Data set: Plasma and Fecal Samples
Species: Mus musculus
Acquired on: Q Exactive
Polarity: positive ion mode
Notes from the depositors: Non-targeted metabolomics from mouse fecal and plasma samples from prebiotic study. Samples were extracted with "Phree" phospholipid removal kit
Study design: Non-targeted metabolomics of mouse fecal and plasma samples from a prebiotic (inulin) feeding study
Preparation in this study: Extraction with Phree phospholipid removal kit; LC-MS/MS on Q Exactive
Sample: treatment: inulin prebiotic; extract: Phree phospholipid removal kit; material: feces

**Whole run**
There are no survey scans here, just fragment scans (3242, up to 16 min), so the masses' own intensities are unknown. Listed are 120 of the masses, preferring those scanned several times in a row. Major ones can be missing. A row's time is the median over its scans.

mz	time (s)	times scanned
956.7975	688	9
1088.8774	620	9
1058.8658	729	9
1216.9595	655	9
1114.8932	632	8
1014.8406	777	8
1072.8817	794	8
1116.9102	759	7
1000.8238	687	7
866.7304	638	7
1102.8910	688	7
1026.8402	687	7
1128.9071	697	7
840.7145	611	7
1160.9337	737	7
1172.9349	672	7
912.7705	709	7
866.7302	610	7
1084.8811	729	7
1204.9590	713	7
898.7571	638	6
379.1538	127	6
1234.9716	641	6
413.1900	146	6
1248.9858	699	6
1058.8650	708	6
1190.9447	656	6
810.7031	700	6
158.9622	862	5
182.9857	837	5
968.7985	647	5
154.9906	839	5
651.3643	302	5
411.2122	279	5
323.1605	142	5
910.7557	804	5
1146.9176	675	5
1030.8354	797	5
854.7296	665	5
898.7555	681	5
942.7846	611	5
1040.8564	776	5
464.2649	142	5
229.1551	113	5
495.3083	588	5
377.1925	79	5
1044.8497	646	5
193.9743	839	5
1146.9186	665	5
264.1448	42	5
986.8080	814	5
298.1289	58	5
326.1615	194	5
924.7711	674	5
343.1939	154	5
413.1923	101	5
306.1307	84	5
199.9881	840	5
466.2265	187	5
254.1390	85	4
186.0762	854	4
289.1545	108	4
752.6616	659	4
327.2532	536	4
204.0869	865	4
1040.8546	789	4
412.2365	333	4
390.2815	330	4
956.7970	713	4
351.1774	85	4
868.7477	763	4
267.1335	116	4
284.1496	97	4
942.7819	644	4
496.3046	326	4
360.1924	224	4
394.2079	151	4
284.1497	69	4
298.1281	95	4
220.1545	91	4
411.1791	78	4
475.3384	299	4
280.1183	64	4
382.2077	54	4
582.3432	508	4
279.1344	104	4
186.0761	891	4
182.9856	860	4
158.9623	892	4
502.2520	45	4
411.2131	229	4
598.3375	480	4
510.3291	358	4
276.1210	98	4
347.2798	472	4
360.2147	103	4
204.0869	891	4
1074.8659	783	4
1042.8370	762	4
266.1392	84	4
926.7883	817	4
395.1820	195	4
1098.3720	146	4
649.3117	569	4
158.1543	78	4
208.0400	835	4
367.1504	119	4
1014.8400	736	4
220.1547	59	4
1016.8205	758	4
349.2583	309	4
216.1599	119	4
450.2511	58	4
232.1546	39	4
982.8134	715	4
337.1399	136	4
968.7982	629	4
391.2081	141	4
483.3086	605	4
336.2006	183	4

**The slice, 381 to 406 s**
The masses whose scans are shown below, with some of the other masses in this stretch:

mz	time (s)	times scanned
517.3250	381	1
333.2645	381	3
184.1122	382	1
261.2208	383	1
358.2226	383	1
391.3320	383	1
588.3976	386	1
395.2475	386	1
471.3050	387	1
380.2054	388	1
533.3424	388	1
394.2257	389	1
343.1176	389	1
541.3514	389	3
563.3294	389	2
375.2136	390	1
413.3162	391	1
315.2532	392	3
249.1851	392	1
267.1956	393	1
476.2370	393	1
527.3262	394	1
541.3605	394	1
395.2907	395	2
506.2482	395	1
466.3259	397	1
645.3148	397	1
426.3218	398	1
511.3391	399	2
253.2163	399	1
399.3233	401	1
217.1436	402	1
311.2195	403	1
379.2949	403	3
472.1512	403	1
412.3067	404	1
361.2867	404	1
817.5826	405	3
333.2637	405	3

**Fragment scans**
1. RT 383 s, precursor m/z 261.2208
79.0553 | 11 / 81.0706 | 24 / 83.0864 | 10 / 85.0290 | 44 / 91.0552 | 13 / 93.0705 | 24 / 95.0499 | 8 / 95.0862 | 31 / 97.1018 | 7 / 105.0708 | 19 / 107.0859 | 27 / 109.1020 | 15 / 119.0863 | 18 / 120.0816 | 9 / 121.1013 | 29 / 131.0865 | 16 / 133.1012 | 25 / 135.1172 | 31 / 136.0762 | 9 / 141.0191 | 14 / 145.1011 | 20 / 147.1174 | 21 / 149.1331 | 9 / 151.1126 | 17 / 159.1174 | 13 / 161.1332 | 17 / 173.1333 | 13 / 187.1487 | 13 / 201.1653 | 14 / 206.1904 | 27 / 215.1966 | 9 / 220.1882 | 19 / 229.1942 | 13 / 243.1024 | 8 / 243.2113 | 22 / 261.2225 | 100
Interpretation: Losses from the precursor: H2O to 243.2113, CH4O to 229.1942. Fragments with one fitting formula: 135.1172 C10H15+, 133.1012 C10H13+, 121.1013 C9H13+, 107.0859 C8H11+, 95.0862 C7H11+. No formula scored well. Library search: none.

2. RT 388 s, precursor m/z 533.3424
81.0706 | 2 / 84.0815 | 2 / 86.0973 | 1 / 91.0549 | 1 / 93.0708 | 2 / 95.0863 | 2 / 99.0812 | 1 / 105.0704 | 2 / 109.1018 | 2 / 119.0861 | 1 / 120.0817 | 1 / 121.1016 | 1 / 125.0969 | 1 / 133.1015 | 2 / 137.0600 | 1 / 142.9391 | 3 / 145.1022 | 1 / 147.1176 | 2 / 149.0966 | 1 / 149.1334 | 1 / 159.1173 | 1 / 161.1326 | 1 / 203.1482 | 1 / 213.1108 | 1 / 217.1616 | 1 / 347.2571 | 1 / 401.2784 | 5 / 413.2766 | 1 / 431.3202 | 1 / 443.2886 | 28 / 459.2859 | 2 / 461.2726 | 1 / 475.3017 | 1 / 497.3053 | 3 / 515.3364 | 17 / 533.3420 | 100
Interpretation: Fragments with one fitting formula: 147.1176 C11H15+, 95.0863 C7H11+, 93.0708 C7H9+, 84.0815 C5H10N+, 81.0706 C6H9+. No formula scored well. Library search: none.

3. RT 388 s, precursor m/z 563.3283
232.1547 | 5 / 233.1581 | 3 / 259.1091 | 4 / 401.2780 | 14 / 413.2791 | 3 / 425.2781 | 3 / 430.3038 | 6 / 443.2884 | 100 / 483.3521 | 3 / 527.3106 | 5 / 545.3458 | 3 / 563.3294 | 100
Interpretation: Assigned ions: 443.2884 C24H40N2NaO4+, 401.2780 C22H38N2NaO3+. C28H48N2NaO8+; most likely C28H48N2O8 as [M+Na]+. No structure assigned.

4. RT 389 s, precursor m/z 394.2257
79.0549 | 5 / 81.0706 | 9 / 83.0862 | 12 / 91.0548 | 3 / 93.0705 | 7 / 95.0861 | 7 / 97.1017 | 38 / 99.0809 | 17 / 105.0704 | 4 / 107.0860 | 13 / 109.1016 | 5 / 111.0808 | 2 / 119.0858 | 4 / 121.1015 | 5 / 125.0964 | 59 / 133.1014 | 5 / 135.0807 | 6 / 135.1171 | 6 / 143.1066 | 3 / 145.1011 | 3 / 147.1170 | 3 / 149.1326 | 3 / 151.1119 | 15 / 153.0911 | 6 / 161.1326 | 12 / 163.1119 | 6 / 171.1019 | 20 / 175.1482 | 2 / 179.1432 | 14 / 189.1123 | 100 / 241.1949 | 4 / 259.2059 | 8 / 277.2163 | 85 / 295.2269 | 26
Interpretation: Fragments with one fitting formula: 171.1019 C9H15O3+, 151.1119 C10H15O+, 125.0964 C8H13O+, 99.0809 C6H11O+, 97.1017 C7H13+. No formula scored well. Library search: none.

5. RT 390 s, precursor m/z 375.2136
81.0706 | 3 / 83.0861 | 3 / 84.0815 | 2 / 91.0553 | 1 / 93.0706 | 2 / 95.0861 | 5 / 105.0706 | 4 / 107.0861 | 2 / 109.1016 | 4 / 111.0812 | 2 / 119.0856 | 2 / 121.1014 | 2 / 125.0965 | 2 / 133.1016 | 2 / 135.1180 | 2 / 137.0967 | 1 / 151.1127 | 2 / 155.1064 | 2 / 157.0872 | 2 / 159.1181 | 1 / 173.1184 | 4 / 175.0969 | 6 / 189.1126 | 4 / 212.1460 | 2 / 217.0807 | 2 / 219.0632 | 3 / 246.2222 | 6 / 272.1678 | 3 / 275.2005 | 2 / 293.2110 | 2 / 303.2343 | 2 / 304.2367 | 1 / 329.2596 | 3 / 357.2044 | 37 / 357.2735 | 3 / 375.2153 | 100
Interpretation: Losses from the precursor: H2O to 357.2044. Fragments: 357.2044 C20H30NaO4+, 189.1126 C9H17O4+, 175.0969 C8H15O4+, 95.0861 C7H11+. Tentative composition C20H32NaO5+.

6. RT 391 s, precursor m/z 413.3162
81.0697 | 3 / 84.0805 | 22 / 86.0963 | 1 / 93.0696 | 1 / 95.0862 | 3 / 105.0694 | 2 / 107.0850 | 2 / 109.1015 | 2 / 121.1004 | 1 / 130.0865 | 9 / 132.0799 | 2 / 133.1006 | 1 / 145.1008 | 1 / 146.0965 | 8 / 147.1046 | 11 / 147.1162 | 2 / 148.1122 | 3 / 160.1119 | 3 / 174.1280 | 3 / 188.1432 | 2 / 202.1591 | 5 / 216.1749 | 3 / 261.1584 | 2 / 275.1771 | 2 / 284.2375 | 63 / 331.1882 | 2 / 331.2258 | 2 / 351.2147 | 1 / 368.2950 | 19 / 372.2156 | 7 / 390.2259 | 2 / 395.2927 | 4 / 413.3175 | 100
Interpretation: Losses from the precursor: CH3NO to 368.2950. Formula candidates: C26H41N2O2+, score 0.59. If right, neutral C26H40N2O2, [M+H]+. If C26H41N2O2+: assigned ions: 368.2950 C25H38NO+, 284.2375 C20H30N+, 84.0805 C5H10N+. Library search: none.

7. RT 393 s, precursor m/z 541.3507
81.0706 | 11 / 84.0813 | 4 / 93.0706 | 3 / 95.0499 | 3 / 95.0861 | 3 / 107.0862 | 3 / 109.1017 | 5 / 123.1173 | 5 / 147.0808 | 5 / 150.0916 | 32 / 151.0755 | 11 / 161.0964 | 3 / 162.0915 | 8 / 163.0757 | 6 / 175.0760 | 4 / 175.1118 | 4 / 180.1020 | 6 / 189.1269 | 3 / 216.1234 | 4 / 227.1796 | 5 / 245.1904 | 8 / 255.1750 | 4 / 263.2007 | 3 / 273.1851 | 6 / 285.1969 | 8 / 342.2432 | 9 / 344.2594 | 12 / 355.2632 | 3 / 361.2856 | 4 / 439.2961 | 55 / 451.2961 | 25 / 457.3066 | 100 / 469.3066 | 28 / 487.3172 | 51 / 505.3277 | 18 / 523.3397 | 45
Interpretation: Losses from the precursor: H2O to 523.3397. Tentative composition C28H49N2O8+. This ion alone may not settle the call.

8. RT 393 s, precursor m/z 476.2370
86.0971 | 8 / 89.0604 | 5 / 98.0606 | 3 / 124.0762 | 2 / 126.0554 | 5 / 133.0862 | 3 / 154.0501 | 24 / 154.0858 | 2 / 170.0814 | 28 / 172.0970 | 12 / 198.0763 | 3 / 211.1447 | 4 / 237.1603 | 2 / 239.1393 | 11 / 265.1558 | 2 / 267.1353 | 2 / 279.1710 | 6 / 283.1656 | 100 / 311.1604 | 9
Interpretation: Fragments with one fitting formula: 154.0501 C7H8NO3+, 126.0554 C6H8NO2+, 86.0971 C5H12N+. No formula scored well. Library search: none.

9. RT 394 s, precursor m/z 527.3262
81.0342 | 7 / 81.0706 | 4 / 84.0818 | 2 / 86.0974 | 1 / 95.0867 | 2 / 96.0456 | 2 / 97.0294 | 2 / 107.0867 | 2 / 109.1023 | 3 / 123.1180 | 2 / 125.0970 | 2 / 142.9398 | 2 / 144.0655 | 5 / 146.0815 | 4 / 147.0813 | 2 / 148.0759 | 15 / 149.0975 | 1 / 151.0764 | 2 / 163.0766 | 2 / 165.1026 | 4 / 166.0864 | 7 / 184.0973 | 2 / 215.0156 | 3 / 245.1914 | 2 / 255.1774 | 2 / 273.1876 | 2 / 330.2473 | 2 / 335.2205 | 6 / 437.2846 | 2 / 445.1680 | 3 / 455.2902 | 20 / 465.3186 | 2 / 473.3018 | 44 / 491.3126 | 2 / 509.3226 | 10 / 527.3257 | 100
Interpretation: Fragments with one fitting formula: 165.1026 C9H13N2O+, 146.0815 C6H12NO3+, 144.0655 C6H10NO3+, 81.0706 C6H9+, 81.0342 C5H5O+. No formula scored well. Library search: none.

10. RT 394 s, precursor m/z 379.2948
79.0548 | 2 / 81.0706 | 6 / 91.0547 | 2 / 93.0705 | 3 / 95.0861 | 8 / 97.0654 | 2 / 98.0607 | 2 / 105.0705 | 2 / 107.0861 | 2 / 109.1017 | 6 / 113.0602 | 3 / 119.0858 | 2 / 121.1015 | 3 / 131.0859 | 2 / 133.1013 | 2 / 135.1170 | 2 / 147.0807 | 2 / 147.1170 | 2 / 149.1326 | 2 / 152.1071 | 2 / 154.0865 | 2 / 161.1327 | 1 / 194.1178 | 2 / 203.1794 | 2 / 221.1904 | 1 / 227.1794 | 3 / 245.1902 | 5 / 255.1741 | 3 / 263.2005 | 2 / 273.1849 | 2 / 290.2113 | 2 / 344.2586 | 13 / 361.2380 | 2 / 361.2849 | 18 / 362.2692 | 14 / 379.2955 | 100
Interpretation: Losses from the precursor: NH3 to 362.2692, H2O to 361.2849, H2O + NH3 to 344.2586. Tentative composition C22H39N2O3+. A better scan would help confirm this.

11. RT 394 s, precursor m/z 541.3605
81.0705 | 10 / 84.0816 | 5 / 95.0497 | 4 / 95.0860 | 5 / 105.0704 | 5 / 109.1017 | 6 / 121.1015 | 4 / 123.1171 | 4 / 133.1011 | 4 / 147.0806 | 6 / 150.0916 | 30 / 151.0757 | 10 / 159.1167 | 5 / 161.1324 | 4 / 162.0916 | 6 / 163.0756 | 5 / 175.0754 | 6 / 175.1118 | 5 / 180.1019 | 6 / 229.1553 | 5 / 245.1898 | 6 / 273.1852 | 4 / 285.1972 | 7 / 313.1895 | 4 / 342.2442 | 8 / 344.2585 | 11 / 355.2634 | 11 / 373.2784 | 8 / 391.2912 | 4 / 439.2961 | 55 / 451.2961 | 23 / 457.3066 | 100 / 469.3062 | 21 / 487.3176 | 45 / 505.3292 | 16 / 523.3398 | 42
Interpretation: Fragments with one fitting formula: 150.0916 C9H12NO+, 109.1017 C8H13+, 84.0816 C5H10N+, 81.0705 C6H9+. No formula scored well. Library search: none.

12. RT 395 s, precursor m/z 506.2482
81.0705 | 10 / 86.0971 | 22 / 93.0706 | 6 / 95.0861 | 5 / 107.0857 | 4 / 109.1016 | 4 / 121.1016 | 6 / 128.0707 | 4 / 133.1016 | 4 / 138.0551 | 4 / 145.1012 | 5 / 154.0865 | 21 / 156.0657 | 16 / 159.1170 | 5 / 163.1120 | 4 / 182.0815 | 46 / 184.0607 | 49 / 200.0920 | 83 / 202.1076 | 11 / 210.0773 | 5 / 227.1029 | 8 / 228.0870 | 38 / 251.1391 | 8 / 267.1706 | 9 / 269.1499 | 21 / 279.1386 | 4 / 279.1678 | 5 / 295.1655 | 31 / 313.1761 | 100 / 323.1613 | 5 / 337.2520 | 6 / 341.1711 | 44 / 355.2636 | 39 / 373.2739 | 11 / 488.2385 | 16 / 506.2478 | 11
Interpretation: Losses from the precursor: H2O to 488.2385. Fragments with one fitting formula: 156.0657 C7H10NO3+, 154.0865 C8H12NO2+, 93.0706 C7H9+, 86.0971 C5H12N+, 81.0705 C6H9+. Often a marker: 86.0971 (leucine or isoleucine immonium); isomers are possible. Formula candidates: C25H36N3O8+, score 0.12. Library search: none.

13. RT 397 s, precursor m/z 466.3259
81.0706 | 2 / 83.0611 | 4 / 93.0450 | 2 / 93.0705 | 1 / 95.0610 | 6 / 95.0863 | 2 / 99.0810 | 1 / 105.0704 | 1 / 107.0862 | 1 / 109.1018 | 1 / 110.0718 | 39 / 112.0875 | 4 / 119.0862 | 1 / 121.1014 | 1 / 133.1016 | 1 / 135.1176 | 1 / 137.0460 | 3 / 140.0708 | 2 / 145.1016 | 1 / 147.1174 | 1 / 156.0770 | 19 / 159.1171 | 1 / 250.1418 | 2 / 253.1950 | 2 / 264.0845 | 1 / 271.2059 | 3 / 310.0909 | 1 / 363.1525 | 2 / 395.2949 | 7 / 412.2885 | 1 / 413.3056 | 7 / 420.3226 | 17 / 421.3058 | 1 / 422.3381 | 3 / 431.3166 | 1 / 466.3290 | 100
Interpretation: Peaks explained: 420.3226 C24H42N3O3+, 156.0770 C6H10N3O2+, 110.0718 C5H8N3+, 95.0610 C5H7N2+. Tentative composition C25H44N3O5+.
Ranked candidates for C25H43N3O5 [M+H]+:
- O=C(O)CCCCCCCCCCCCCCCCCC(=O)NC(Cc1cnc[nH]1)C(=O)O (in silico): 10%
- other: 90%

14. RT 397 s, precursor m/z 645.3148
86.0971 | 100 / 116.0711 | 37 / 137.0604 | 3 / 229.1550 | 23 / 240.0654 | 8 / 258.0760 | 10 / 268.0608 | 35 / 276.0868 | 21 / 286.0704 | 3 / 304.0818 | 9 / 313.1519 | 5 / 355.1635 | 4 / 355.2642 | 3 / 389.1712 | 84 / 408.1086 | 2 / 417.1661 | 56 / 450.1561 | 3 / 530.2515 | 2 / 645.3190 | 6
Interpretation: Fragments with one fitting formula: 116.0711 C5H10NO2+, 86.0971 C5H12N+. Often a marker: 86.0971 (leucine or isoleucine immonium); isomers are possible. No formula scored well. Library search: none.

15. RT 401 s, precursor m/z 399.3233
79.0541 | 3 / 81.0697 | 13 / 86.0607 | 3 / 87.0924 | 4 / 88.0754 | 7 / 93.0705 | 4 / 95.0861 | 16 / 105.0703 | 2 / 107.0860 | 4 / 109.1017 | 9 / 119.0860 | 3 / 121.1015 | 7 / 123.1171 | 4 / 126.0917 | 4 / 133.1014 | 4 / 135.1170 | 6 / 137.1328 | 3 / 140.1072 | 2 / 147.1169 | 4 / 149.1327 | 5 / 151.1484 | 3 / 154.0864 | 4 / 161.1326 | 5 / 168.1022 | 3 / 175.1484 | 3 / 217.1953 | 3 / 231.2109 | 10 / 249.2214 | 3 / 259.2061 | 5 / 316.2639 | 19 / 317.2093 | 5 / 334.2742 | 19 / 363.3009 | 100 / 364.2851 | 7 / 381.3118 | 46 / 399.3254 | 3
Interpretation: Fragment formulas: 381.3118 C22H41N2O3+, 363.3009 C22H39N2O2+, 334.2742 C21H36NO2+. C22H43N2O4+; most likely C22H42N2O4 as [M+H]+. No structure assigned.

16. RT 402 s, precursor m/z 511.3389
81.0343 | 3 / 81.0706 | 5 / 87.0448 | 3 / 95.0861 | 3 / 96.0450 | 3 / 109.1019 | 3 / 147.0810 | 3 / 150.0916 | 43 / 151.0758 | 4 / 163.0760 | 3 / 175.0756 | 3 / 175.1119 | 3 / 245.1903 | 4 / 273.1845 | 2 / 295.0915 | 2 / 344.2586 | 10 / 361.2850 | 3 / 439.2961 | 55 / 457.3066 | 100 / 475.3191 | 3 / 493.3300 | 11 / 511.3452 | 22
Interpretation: Losses from the precursor: H2O to 493.3300, 3 H2O to 457.3066. Peaks explained: 493.3300 C27H45N2O6+, 457.3066 C27H41N2O4+, 439.2961 C27H39N2O3+, 344.2586 C22H34NO2+, 150.0916 C9H12NO+, 81.0706 C6H9+. C27H47N2O7+; most likely C27H46N2O7 as [M+H]+. No structure assigned. Class: Fatty Acyls.

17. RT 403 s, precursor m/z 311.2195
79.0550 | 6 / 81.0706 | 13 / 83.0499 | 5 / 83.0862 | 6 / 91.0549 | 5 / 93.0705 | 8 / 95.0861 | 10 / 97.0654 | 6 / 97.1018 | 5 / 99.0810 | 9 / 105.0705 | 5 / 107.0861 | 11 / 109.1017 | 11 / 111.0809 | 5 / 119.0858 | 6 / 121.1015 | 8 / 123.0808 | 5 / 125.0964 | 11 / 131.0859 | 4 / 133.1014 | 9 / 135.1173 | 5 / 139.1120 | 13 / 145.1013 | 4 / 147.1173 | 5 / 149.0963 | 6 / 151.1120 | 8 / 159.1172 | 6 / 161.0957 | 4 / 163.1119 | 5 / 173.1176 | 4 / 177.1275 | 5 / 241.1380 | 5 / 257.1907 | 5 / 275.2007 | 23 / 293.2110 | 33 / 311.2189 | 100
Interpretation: C16H32NaO4+; most likely C16H32O4 as [M+Na]+. No structure assigned. This ion alone may not settle the call.

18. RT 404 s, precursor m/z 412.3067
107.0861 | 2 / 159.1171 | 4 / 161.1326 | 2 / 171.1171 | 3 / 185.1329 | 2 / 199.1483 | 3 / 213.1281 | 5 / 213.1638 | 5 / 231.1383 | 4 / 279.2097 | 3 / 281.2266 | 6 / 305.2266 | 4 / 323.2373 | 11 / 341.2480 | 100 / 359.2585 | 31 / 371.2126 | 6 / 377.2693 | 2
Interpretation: Assigned ions: 359.2585 C23H35O3+, 341.2480 C23H33O2+, 323.2373 C23H31O+, 281.2266 C21H29+. Tentatively Norcholic acid, CC(CC(=O)O)C1CCC2C3C(O)CC4CC(O)CCC4(C)C3CC(O)C12C (C23H38O5, [M+NH4]+). Class: Steroids and steroid derivatives.
Ranked candidates for C23H38O5 [M+NH4]+:
- Norcholic acid, CC(CC(=O)O)C1CCC2C3C(O)CC4CC(O)CCC4(C)C3CC(O)C12C: 53%
- CC(CCC(=O)O)C1CCC2C1C(O)CC1C2C(O)CC2CC(O)CCC21C: 8%
- CC(CCC(=O)O)C1CCC2C3C(O)CC4CC(O)CCC4C3CC(O)C12C: 5%
- Noravicholic acid, CC(CC(=O)O)C1C(O)CC2C3C(O)CC4CC(O)CCC4(C)C3CCC21C: 4%
- CC(CCC(=O)O)C1C(O)CC2C1CCC1C2C(O)CC2CC(O)CCC21C: 4%
- other: 26%

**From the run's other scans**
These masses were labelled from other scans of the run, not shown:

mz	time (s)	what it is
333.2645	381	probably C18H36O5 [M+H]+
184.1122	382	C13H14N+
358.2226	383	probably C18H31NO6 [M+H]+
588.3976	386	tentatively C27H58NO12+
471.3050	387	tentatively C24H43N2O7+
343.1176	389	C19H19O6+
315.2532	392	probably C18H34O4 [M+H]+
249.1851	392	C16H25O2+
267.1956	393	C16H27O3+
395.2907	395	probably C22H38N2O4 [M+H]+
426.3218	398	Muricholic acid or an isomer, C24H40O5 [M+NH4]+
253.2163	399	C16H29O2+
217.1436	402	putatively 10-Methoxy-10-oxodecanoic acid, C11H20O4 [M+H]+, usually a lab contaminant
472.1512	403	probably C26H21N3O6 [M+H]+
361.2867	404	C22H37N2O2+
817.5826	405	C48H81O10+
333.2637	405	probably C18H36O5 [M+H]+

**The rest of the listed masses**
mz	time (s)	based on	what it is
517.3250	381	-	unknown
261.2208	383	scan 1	unknown
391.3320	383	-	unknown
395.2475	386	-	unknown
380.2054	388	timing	probably [M+Na]+ of the molecule that gives 358.2226 (C18H31NO6)
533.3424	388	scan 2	unknown
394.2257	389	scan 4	unknown
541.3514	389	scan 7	tentatively C28H49N2O8+
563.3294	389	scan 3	probably C28H48N2O8 [M+Na]+
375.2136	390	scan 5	tentatively C20H32NaO5+
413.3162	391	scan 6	unknown
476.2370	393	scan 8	unknown
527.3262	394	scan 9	unknown
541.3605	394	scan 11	unknown
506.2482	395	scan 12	unknown
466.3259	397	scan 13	tentatively C25H44N3O5+
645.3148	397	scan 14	unknown
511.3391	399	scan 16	probably C27H46N2O7 [M+H]+
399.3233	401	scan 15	probably C22H42N2O4 [M+H]+
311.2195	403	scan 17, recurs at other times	probably C16H32O4 [M+Na]+ (perhaps background, or a peak's tail)
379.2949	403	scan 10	tentatively C22H39N2O3+
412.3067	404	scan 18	tentatively Norcholic acid, C23H38O5 [M+NH4]+

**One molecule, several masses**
- At 383 s, 2 masses probably come from one molecule, C18H31NO6: 358.2226 [M+H]+ and 380.2054 [M+Na]+.